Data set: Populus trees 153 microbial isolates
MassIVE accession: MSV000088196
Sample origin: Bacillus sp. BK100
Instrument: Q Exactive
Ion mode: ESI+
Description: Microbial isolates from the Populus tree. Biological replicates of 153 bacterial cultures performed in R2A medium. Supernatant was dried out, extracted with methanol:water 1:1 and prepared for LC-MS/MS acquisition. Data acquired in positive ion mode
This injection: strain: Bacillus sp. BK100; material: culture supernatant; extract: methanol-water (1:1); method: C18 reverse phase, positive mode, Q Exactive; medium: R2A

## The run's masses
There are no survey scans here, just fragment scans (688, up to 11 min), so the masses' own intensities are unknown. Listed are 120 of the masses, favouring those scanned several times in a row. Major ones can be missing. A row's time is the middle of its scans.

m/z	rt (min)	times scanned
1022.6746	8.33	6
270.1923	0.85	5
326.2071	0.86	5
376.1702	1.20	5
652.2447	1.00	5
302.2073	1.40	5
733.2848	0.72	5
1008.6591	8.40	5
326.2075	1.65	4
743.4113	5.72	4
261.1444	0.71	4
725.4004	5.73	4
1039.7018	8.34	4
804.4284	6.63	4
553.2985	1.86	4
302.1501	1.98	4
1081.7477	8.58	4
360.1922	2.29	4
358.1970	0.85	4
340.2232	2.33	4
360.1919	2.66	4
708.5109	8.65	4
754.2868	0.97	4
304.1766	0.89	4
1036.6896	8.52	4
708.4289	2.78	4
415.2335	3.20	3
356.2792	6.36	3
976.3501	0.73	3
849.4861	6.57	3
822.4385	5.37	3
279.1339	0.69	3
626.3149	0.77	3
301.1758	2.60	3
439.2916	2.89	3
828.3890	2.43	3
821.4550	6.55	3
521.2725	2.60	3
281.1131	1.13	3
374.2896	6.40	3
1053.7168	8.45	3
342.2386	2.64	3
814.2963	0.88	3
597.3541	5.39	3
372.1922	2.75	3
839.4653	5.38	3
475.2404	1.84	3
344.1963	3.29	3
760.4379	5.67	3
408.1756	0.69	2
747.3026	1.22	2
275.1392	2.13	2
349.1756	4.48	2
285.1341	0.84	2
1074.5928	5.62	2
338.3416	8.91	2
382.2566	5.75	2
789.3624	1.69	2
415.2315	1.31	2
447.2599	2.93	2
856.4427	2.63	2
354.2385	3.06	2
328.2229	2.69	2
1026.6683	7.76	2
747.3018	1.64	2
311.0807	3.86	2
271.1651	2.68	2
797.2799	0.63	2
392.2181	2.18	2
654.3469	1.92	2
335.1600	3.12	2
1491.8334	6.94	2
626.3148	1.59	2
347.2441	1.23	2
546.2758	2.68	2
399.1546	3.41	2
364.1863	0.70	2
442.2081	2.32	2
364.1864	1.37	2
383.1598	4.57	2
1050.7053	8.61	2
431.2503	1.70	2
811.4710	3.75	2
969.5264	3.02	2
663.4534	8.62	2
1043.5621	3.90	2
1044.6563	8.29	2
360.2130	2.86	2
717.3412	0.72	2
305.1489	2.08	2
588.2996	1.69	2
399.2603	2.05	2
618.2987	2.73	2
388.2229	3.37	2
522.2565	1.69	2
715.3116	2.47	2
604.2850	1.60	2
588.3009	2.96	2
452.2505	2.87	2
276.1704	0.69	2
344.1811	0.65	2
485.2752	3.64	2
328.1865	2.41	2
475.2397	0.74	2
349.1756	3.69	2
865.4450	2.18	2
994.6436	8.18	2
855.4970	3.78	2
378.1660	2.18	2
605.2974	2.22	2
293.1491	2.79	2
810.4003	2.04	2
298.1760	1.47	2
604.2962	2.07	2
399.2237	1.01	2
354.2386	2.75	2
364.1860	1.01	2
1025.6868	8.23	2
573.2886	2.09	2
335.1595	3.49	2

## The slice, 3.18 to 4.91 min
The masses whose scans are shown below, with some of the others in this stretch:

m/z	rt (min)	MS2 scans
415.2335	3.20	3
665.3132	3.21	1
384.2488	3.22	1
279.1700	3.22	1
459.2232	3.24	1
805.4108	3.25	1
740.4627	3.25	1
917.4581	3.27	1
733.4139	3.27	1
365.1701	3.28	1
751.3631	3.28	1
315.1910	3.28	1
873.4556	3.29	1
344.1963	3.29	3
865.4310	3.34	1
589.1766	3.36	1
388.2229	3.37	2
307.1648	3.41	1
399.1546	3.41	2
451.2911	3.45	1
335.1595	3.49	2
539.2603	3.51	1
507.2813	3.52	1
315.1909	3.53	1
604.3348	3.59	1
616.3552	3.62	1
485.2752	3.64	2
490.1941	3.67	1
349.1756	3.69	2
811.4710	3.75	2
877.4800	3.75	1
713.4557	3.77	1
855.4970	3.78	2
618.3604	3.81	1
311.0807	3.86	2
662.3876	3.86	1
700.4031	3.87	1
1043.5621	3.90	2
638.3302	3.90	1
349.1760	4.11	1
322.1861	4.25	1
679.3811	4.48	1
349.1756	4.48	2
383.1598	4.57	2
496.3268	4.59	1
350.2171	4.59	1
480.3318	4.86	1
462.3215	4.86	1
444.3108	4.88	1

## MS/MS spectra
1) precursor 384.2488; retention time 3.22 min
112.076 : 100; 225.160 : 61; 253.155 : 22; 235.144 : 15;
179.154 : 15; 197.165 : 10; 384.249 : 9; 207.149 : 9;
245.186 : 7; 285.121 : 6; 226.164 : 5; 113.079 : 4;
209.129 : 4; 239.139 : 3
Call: Fragments: 253.155 C13H21N2O3+, 225.160 C12H21N2O2+, 112.076 C6H10NO+. Likely formula C19H33N3O5 ([M+H]+, ion C19H34N3O5+).

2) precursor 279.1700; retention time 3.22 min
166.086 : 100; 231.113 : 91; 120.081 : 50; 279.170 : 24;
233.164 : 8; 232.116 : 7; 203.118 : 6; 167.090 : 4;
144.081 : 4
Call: The ion is C15H23N2O3+.

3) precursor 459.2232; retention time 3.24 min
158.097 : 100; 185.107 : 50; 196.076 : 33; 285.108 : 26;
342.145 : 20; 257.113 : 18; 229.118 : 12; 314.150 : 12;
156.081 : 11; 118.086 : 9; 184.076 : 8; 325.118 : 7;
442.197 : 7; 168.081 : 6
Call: Fragments: 342.145 C18H20N3O4+, 285.108 C12H17N2O6+, 257.113 C11H17N2O5+, 196.076 C13H10NO+, 185.107 C12H13N2+, 158.097 C11H12N+. Likely formula C23H30N4O6 ([M+H]+, ion C23H31N4O6+).

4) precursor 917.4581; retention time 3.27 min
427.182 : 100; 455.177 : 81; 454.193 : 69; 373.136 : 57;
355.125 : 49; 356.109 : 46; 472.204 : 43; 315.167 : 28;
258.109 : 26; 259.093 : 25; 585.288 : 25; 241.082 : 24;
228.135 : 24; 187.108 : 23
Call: No annotation.

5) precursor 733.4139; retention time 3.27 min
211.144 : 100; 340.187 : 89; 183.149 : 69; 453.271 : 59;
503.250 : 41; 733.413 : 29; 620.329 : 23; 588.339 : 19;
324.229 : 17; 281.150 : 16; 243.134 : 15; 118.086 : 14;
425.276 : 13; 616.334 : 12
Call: Assigned ions: 503.250 C25H35N4O7+, 340.187 C16H26N3O5+, 211.144 C11H19N2O2+, 183.149 C10H19N2O+. Likely formula C36H56N6O10 ([M+H]+, ion C36H57N6O10+).

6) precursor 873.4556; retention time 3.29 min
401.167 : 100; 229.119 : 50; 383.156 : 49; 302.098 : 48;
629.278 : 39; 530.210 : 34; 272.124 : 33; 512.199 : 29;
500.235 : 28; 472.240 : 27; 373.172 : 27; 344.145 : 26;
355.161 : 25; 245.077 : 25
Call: Peaks explained: 629.278 C26H41N6O12+, 344.145 C14H22N3O7+, 302.098 C11H16N3O7+, 272.124 C11H18N3O5+, 245.077 C9H13N2O6+, 229.119 C10H17N2O4+. Likely formula C38H64N8O15 ([M+H]+, ion C38H65N8O15+).

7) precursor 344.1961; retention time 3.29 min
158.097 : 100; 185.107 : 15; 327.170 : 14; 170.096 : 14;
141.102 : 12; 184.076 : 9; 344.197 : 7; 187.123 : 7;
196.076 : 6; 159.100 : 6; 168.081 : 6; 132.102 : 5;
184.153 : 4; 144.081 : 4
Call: Fragment formulas: 185.107 C12H13N2+, 158.097 C11H12N+. Likely formula C19H25N3O3 ([M+H]+, ion C19H26N3O3+). Class: Carboxylic acids and derivatives.
Ranked candidates for C19H25N3O3 [M+H]+: CCC(C)C(NC(=O)C1Cc2c([nH]c3ccccc23)C(C)N1)C(=O)O (in silico) (11%); CC(C)CC(NC(=O)C1Cc2c([nH]c3ccccc23)C(C)N1)C(=O)O (in silico) (3%); none of these (86%)

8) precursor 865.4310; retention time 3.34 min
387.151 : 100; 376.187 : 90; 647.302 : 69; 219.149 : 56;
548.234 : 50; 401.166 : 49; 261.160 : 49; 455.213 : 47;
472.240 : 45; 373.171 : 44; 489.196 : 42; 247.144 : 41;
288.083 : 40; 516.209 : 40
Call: Unassigned.

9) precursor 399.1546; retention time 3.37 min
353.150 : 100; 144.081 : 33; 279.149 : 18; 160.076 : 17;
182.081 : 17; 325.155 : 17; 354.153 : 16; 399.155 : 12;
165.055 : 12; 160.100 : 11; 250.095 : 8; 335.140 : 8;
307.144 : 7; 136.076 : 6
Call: Assigned ions: 353.150 C20H21N2O4+, 325.155 C19H21N2O3+, 279.149 C18H19N2O+, 182.081 C9H12NO3+, 160.076 C10H10NO+, 144.081 C10H10N+. Likely formula C21H22N2O6 ([M+H]+, ion C21H23N2O6+).

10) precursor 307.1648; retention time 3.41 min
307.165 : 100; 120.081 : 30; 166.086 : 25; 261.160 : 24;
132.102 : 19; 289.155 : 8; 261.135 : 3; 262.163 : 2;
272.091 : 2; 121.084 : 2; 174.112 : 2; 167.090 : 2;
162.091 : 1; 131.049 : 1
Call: Assigned product ions: 261.160 C15H21N2O2+, 166.086 C9H12NO2+, 132.102 C6H14NO2+, 120.081 C8H10N+. Likely formula C16H22N2O4 ([M+H]+, ion C16H23N2O4+). Class: Carboxylic acids and derivatives.

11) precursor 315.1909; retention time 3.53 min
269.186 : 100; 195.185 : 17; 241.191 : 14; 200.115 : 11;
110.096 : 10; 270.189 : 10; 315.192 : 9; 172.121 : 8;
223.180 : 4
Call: Fragments: 269.186 C14H25N2O3+, 241.191 C13H25N2O2+, 195.185 C12H23N2+. Likely formula C15H26N2O5 ([M+H]+, ion C15H27N2O5+). Class: Carboxylic acids and derivatives.

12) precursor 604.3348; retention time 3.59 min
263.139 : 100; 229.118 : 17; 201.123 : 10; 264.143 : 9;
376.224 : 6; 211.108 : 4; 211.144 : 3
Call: Assigned ions: 263.139 C14H19N2O3+, 229.118 C10H17N2O4+. Likely formula C30H45N5O8 ([M+H]+, ion C30H46N5O8+).
Ranked candidates for C30H45N5O8 [M+H]+: CC(C)CC(NC(=O)C(NC(=O)C(N)CCC(=O)O)C(C)C)C(=O)N1CCCC1C(=O)NC(Cc1ccccc1)C(=O)O (in silico) (14%); CCC(C)C(NC(=O)C(NC(=O)C(N)CCC(=O)O)C(C)C)C(=O)N1CCCC1C(=O)NC(Cc1ccccc1)C(=O)O (in silico) (7%); none of these (79%)

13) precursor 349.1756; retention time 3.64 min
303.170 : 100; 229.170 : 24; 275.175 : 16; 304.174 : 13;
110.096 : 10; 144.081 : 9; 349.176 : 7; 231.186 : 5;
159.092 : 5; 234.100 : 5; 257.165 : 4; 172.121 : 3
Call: Assigned product ions: 303.170 C17H23N2O3+, 275.175 C16H23N2O2+, 231.186 C15H23N2+, 229.170 C15H21N2+, 144.081 C10H10N+, 110.096 C7H12N+. Likely formula C18H24N2O5 ([M+H]+, ion C18H25N2O5+).

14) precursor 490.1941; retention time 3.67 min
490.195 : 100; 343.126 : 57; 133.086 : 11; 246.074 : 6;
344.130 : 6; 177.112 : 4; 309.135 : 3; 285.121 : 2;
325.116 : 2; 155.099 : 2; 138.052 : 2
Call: Likely formula C25H29N3O6 ([M+Na]+, ion C25H29N3NaO6+).
Ranked candidates for C25H29N3O6 [M+Na]+: CC(=O)NC(Cc1ccc(O)cc1)C(=O)N1CCCC1C(=O)NC(Cc1ccccc1)C(=O)O (in silico) (11%); none of these (89%)

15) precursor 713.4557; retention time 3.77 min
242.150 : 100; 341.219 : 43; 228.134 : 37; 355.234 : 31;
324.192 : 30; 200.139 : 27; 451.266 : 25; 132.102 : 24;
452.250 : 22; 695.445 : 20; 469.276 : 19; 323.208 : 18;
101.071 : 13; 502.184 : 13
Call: Fragment formulas: 324.192 C16H26N3O4+, 242.150 C11H20N3O3+, 228.134 C10H18N3O3+, 200.139 C9H18N3O2+. Likely formula C33H60N8O9 ([M+H]+, ion C33H61N8O9+). Class: Carboxylic acids and derivatives.

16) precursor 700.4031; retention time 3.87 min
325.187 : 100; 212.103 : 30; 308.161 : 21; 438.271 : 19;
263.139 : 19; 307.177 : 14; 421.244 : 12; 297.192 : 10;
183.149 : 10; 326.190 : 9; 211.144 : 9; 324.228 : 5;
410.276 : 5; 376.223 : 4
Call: Assigned product ions: 438.271 C21H36N5O5+, 308.161 C15H22N3O4+, 212.103 C9H14N3O3+. Likely formula C35H53N7O8 ([M+H]+, ion C35H54N7O8+).

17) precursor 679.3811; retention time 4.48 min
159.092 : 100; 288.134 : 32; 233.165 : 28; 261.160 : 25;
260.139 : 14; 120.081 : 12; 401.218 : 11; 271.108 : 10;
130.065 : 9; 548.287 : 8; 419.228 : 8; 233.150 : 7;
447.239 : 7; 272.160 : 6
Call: Fragment formulas: 288.134 C15H18N3O3+, 261.160 C15H21N2O2+, 260.139 C14H18N3O2+, 233.165 C14H21N2O+, 159.092 C10H11N2+, 120.081 C8H10N+. Likely formula C36H50N6O7 ([M+H]+, ion C36H51N6O7+).

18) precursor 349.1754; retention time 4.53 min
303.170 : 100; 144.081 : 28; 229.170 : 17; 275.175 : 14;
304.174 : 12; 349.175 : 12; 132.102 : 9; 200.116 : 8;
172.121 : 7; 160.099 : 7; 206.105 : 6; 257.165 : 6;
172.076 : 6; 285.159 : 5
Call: Assigned product ions: 303.170 C17H23N2O3+, 229.170 C15H21N2+, 144.081 C10H10N+. Likely formula C18H24N2O5 ([M+H]+, ion C18H25N2O5+). Class: Carboxylic acids and derivatives.

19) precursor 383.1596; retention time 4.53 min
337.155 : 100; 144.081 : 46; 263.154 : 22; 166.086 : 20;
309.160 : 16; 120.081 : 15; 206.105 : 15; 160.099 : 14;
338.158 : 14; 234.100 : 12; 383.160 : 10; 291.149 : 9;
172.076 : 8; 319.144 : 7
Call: Peaks explained: 337.155 C20H21N2O3+, 144.081 C10H10N+. Likely formula C21H22N2O5 ([M+H]+, ion C21H23N2O5+).

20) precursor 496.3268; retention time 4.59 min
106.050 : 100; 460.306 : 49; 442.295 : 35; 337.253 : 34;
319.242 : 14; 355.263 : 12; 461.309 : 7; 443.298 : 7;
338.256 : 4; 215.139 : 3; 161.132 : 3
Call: Fragments: 460.306 C27H42NO5+, 442.295 C27H40NO4+, 337.253 C24H33O+, 106.050 C3H8NO3+. Likely formula C27H45NO7 ([M+H]+, ion C27H46NO7+).

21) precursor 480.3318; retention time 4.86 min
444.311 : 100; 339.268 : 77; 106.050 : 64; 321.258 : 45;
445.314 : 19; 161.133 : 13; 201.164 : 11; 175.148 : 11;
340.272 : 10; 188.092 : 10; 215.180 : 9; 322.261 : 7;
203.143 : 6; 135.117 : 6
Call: Fragments: 444.311 C27H42NO4+, 339.268 C24H35O+, 321.258 C24H33+, 106.050 C3H8NO3+. Likely formula C27H45NO6 ([M+H]+, ion C27H46NO6+). Class: Steroids and steroid derivatives.

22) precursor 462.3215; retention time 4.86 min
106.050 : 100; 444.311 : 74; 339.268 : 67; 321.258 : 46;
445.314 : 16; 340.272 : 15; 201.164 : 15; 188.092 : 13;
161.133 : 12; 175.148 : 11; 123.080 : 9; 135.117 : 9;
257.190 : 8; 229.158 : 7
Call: Elutes with scan 21, and together they fit one molecule, C27H45NO6, as [M+H]+ there and [M+H-H2O]+ here. That would make the ion C27H44NO5+.

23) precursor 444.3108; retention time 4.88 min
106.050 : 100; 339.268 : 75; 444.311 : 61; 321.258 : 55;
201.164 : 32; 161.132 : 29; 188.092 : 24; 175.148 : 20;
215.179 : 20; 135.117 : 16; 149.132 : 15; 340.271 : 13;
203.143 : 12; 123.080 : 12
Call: Appears at about the same time as scan 21, and the two masses fit one molecule, C27H45NO6, as [M+H]+ there and [M+H-2H2O]+ here. So this ion is probably C27H42NO4+.

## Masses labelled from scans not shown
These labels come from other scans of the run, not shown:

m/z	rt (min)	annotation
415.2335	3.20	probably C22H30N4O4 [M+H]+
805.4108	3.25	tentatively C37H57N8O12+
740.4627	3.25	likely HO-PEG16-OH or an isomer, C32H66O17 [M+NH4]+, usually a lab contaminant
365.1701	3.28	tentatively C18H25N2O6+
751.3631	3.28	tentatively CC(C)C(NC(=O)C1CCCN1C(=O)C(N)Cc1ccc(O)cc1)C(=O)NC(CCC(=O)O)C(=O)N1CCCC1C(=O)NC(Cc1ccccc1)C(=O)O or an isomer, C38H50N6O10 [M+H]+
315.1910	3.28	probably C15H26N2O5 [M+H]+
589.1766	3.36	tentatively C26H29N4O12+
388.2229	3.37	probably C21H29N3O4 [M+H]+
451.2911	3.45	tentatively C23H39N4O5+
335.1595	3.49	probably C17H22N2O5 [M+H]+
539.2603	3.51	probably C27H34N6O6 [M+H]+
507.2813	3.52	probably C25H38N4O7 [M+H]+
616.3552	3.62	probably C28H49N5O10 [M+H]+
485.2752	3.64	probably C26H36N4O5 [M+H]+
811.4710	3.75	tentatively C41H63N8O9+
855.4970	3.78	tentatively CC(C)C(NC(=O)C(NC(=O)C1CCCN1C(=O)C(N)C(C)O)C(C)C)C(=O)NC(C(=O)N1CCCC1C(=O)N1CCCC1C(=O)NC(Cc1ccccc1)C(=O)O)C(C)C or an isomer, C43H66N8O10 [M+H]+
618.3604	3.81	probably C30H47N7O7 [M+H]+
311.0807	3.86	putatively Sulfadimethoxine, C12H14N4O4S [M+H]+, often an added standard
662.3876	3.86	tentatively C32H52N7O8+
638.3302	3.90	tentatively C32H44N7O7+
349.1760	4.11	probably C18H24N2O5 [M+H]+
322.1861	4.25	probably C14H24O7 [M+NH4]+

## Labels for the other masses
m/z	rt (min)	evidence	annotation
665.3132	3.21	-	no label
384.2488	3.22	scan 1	probably C19H33N3O5 [M+H]+
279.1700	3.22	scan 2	C15H23N2O3+
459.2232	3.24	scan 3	probably C23H30N4O6 [M+H]+
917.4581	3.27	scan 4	no label
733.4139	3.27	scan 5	probably C36H56N6O10 [M+H]+
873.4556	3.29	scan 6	probably C38H64N8O15 [M+H]+
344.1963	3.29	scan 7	probably C19H25N3O3 [M+H]+
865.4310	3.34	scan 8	no label
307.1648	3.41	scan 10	probably C16H22N2O4 [M+H]+
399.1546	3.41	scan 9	probably C21H22N2O6 [M+H]+
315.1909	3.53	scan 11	probably C15H26N2O5 [M+H]+
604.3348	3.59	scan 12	probably C30H45N5O8 [M+H]+
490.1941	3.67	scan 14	probably C25H29N3O6 [M+Na]+
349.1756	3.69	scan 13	probably C18H24N2O5 [M+H]+
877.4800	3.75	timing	probably [M+Na]+ of the molecule that gives 855.4970 (C43H66N8O10)
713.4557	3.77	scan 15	probably C33H60N8O9 [M+H]+
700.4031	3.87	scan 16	probably C35H53N7O8 [M+H]+
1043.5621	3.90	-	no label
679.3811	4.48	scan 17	probably C36H50N6O7 [M+H]+
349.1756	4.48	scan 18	probably C18H24N2O5 [M+H]+
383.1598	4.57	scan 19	probably C21H22N2O5 [M+H]+
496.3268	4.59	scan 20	probably C27H45NO7 [M+H]+
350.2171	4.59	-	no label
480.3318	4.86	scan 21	probably C27H45NO6 [M+H]+
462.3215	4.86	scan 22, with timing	probably [M+H-H2O]+ of the molecule that gives 480.3318 (C27H45NO6)
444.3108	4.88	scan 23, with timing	probably [M+H-2H2O]+ of the molecule that gives 480.3318 (C27H45NO6)

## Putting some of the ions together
- At 3.78 min, 2 masses probably come from one molecule, tentatively CC(C)C(NC(=O)C(NC(=O)C1CCCN1C(=O)C(N)C(C)O)C(C)C)C(=O)NC(C(=O)N1CCCC1C(=O)N1CCCC1C(=O)NC(Cc1ccccc1)C(=O)O)C(C)C or an isomer (C43H66N8O10): 855.4970 [M+H]+ and 877.4800 [M+Na]+.
- At 4.86 min, 3 masses probably come from one molecule, C27H45NO6: 480.3318 [M+H]+, 462.3215 [M+H-H2O]+ and 444.3108 [M+H-2H2O]+.